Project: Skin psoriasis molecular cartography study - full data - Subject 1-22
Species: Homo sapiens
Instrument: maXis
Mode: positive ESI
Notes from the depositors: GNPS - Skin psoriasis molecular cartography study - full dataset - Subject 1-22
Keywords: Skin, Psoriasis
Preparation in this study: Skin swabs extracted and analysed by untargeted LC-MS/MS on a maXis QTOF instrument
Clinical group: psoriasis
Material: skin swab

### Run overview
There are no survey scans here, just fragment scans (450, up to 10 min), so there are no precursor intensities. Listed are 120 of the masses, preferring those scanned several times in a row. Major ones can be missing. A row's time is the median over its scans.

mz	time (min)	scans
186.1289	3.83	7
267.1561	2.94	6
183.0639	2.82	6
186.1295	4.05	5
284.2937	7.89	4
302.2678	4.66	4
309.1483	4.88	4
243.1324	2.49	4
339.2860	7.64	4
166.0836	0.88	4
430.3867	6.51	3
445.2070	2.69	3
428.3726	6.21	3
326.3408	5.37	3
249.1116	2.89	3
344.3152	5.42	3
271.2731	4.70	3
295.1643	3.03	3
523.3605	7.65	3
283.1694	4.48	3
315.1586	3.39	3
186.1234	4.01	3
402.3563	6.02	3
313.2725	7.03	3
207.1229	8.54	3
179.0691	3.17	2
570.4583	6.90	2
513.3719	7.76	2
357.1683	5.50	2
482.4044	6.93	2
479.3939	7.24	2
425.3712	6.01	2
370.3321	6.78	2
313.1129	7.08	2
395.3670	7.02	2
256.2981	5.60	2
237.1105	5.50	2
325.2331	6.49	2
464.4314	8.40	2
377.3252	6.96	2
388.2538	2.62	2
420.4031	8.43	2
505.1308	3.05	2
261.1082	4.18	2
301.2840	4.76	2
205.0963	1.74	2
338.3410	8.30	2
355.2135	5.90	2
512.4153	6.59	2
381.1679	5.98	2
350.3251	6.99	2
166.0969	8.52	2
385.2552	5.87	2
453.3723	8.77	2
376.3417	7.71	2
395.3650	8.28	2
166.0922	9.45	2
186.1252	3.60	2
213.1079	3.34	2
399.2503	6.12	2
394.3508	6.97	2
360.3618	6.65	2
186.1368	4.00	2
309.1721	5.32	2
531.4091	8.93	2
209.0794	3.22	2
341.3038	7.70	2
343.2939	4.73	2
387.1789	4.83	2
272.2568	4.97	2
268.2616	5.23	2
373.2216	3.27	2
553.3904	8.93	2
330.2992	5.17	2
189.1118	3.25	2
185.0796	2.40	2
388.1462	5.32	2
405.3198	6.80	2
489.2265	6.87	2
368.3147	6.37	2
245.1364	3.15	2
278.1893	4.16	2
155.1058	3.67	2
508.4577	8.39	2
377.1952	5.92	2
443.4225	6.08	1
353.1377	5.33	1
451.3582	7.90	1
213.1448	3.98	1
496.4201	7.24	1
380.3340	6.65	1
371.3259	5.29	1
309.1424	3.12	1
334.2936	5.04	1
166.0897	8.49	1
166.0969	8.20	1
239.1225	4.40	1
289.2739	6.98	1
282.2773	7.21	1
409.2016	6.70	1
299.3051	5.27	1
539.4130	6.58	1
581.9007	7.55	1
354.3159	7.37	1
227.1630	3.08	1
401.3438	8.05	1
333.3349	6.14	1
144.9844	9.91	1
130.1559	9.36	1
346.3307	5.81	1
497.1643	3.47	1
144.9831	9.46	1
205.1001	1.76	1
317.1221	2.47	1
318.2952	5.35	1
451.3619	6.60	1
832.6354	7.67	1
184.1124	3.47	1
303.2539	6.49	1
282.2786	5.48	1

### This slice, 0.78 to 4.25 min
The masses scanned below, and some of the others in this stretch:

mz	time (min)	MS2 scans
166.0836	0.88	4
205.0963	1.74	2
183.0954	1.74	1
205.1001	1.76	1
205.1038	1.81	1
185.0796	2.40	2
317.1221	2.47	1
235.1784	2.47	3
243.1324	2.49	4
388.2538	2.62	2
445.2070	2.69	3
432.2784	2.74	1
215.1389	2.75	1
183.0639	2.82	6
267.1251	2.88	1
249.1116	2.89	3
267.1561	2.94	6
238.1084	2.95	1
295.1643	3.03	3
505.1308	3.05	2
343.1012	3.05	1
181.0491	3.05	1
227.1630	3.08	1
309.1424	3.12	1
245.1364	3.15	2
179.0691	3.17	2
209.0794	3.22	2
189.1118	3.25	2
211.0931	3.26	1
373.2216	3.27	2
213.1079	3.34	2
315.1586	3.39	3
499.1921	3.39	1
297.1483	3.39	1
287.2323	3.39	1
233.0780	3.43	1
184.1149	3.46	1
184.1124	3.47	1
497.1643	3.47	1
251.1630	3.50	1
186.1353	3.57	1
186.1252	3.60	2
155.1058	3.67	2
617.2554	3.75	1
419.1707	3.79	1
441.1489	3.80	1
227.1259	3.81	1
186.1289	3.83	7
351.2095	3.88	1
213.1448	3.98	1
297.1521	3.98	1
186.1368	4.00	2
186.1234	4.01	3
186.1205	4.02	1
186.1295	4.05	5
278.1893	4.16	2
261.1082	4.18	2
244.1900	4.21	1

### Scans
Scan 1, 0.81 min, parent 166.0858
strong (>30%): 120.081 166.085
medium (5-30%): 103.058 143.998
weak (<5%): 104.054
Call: Ion C9H12NO2+, likely [M+H]+ of C9H11NO2; structure open. This scan alone may not settle the call. Confidence 0.72.
Possible structures for C9H11NO2 [M+H]+ (probability): Phenylalanine, NC(Cc1ccccc1)C(=O)O: 0.30 | none of these: 0.70

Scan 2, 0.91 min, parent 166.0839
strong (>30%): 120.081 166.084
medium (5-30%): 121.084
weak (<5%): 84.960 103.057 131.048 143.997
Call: Ion formula probably C7H13NNaO2+. This scan alone may not settle the call.

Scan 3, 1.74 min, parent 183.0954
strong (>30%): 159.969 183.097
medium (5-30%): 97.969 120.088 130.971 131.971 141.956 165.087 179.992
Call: Reads as inorganic or metal-containing ion. Confidence 0.80.

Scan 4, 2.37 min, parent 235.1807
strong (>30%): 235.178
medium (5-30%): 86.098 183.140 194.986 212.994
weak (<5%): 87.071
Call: Ion formula probably C14H23N2O+. This scan alone may not settle the call.

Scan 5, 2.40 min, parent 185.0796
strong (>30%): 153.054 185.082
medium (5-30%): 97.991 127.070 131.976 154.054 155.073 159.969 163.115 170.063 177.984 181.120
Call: Ion formula C9H13O4+; adduct and structure open. This scan alone may not settle the call.

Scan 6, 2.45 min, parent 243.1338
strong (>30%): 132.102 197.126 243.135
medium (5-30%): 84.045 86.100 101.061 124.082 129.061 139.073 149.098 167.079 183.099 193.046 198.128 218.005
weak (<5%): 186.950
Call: Ion C11H19N2O4+, likely [M+H]+ of C11H18N2O4; structure open.

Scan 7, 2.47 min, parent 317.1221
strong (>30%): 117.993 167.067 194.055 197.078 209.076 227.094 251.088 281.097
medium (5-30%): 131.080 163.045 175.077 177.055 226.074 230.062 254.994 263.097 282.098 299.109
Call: Ion formula probably C14H21O8+. This scan alone may not settle the call. Much of the strong signal is not assigned to this ion.

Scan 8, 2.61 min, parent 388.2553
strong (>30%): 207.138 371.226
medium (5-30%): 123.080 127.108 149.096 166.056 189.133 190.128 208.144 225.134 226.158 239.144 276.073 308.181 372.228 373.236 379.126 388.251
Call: Likely Octaethylene glycol, OCCOCCOCCOCCOCCOCCOCCOCCO (C16H34O9, [M+NH4]+). This scan alone may not settle the call. Confidence 0.84.
Possible structures for C16H34O9 [M+NH4]+ (probability): Octaethylene glycol, OCCOCCOCCOCCOCCOCCOCCOCCO: 0.84 | none of these: 0.16

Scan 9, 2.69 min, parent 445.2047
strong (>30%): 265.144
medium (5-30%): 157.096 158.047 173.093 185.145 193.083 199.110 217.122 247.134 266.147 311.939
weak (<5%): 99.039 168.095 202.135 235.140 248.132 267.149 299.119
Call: Peaks explained: 265.144 C15H21O4+, 247.134 C15H19O3+, 199.110 C14H15O+. Ion C21H33O10+, likely [M+H]+ of C21H32O10; structure open. Confidence 0.82.
Possible structures for C21H32O10 [M+H]+ (probability): dihydrophaseic acid 4-O-glucoside, CC(C=CC1(O)C2(C)COC1(C)CC(OC1OC(CO)C(O)C(O)C1O)C2)=CC(=O)O: 0.14 | none of these: 0.86

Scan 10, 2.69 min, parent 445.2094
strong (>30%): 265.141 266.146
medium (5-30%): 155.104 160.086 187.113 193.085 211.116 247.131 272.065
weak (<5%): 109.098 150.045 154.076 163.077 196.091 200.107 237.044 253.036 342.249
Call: Ion formula C21H33O10+; adduct and structure open. This scan alone may not settle the call.

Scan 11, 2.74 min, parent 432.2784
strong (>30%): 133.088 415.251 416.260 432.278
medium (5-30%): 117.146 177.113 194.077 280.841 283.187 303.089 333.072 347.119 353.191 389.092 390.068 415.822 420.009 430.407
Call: Ion formula probably C18H42NO10+. This scan alone may not settle the call. Confidence 0.82.

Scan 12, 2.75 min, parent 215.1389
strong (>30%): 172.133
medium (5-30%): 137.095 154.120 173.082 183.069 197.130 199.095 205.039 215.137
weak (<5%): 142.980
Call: Ion C10H19N2O3+, likely [M+H]+ of C10H18N2O3; structure open. This scan alone may not settle the call. Confidence 0.93.
Possible structures for C10H18N2O3 [M+H]+ (probability): Dethiobiotin, CC1NC(=O)NC1CCCCCC(=O)O: 0.35 | 2-[1-[(carbamoylamino)methyl]cyclohexyl]acetic acid, NC(=O)NCC1(CC(=O)O)CCCCC1: 0.14 | none of these: 0.51

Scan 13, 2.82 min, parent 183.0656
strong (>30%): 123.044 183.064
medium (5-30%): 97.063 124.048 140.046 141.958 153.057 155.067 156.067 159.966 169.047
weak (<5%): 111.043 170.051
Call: Ion formula C9H11O4+; adduct and structure open. This scan alone may not settle the call.

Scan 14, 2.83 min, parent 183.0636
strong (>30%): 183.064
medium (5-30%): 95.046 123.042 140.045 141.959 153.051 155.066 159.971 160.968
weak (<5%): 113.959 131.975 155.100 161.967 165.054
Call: Ion formula C9H11O4+; adduct and structure open. This scan alone may not settle the call.

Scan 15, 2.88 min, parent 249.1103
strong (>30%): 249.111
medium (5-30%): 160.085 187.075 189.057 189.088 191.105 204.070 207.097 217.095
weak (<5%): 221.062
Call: Ion formula C14H17O4+; adduct and structure open. This scan alone may not settle the call.

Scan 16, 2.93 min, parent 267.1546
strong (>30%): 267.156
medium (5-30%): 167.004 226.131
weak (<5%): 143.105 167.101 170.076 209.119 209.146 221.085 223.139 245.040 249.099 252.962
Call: Ion formula probably C13H24NaO4+. This scan alone may not settle the call.

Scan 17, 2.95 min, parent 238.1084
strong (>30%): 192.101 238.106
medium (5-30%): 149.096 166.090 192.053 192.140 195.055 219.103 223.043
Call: Ion C12H16NO4+, likely [M+H]+ of C12H15NO4; structure open. Confidence 0.90. Class: Carboxylic acids and derivatives. This scan alone may not settle the call.
Possible structures for C12H15NO4 [M+H]+ (probability): N-lactoyl-phenylalanine, CC(O)C(=O)NC(Cc1ccccc1)C(=O)O: 0.29 | 3-hydroxypropionyl phenylalanine, O=C(CCO)NC(Cc1ccccc1)C(=O)O: 0.05 | none of these: 0.66

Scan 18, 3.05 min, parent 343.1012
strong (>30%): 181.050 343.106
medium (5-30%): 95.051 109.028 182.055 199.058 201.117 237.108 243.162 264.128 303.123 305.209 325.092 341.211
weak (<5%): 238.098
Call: Fragment formulas: 325.092 C15H17O8+, 181.050 C9H9O4+, 109.028 C6H5O2+. Ion formula probably C15H19O9+. Confidence 0.60.

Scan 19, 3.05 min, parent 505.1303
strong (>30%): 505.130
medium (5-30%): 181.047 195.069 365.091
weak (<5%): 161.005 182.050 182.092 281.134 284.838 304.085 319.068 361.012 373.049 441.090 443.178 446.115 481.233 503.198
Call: Assigned product ions: 319.068 C12H15O10+, 181.047 C7H10NaO4+, 161.005 C3H6NaO6+. Ion formula probably C22H26NaO12+.

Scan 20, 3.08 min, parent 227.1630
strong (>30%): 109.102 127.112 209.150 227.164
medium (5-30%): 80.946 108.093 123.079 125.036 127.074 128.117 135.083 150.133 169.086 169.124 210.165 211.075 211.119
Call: Ion formula C13H23O3+; adduct and structure open. This scan alone may not settle the call.

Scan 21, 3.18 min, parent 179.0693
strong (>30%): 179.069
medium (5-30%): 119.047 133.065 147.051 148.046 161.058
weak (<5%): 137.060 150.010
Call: Assigned product ions: 161.058 C10H9O2+, 137.060 C8H9O2+, 133.065 C9H9O+. Ion C10H11O3+, likely [M+H]+ of C10H10O3; structure open. Confidence 0.97.
Possible structures for C10H10O3 [M+H]+ (probability): 4-Methoxycinnamic acid, COc1ccc(C=CC(=O)O)cc1: 0.21 | Coniferyl aldehyde, COc1cc(C=CC=O)ccc1O: 0.04 | 3-(2-hydroxy-3-methoxyphenyl)prop-2-enal, COc1cccc(C=CC=O)c1O: 0.04 | none of these: 0.71

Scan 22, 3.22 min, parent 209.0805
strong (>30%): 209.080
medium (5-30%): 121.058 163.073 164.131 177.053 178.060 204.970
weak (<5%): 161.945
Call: Ion C11H13O4+, likely [M+H]+ of C11H12O4; structure open.

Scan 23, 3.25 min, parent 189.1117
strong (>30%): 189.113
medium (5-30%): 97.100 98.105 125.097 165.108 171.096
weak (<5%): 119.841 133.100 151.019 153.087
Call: Ion formula C9H17O4+; adduct and structure open. This scan alone may not settle the call.

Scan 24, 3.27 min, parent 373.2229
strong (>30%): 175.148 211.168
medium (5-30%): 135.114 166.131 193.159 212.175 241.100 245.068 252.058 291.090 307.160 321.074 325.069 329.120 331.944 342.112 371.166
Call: Fragments: 211.168 C13H23O2+, 175.148 C13H19+. Ion C19H33O7+, likely [M+H]+ of C19H32O7; structure open. Confidence 0.94.

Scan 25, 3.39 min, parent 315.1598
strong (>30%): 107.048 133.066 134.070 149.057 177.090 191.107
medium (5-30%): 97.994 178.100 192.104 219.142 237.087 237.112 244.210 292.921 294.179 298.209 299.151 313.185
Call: Assigned product ions: 191.107 C12H15O2+, 177.090 C11H13O2+, 133.066 C9H9O+, 107.048 C7H7O+. Ion C19H23O4+, likely [M+H]+ of C19H22O4; structure open.

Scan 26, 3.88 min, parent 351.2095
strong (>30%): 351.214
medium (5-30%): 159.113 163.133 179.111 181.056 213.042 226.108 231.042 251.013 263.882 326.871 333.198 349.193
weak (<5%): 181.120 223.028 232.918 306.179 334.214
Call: Losses from the precursor: H2O to 333.198. Small ions: 163.133 C8H19O3+.

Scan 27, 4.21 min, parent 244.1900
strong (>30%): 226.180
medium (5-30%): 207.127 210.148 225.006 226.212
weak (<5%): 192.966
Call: Fragment formulas: 226.180 C13H24NO2+, 210.148 C12H20NO2+. Ion formula C13H26NO3+; adduct and structure open. Confidence 0.96.

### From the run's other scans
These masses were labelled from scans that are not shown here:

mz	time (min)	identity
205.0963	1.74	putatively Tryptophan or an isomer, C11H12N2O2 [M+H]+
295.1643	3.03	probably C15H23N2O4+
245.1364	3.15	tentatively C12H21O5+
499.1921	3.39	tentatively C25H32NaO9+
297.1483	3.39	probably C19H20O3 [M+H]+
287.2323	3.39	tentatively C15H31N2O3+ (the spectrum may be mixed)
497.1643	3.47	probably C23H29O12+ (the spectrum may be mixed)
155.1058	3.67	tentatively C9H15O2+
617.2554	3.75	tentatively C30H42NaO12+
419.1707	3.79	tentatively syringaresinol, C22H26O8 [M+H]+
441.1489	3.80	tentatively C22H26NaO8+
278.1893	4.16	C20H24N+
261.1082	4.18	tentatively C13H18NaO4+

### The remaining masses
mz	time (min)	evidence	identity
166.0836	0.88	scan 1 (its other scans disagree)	probably C9H11NO2 [M+H]+
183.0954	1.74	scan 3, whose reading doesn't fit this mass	no label
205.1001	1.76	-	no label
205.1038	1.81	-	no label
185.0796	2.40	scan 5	probably C9H13O4+
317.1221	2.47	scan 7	tentatively C14H21O8+ (the spectrum may be mixed)
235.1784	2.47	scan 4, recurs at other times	tentatively C14H23N2O+ (perhaps background, or a peak's tail)
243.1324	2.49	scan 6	probably C11H18N2O4 [M+H]+
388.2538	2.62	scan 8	likely Octaethylene glycol, C16H34O9 [M+NH4]+, usually a lab contaminant
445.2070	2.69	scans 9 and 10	probably C21H32O10 [M+H]+
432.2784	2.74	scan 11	tentatively C18H42NO10+
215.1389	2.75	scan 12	probably C10H18N2O3 [M+H]+
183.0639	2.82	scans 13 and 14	probably C9H11O4+
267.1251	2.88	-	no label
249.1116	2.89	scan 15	probably C14H17O4+
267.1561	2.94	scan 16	tentatively C13H24NaO4+
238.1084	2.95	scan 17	probably C12H15NO4 [M+H]+
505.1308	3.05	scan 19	tentatively C22H26NaO12+
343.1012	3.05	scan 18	tentatively C15H19O9+
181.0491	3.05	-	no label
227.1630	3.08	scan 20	probably C13H23O3+
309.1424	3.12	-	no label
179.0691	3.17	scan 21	probably C10H10O3 [M+H]+
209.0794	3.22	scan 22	probably C11H12O4 [M+H]+
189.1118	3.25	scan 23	probably C9H17O4+
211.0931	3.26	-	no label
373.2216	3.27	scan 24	probably C19H32O7 [M+H]+
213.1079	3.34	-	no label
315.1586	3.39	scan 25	probably C19H22O4 [M+H]+
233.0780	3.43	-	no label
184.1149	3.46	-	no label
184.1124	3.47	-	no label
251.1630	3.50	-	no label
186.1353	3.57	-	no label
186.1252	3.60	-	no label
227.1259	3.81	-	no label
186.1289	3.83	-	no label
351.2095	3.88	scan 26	no label
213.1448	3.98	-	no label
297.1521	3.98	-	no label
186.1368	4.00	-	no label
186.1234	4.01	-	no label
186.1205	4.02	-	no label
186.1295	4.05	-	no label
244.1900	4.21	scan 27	C13H26NO3+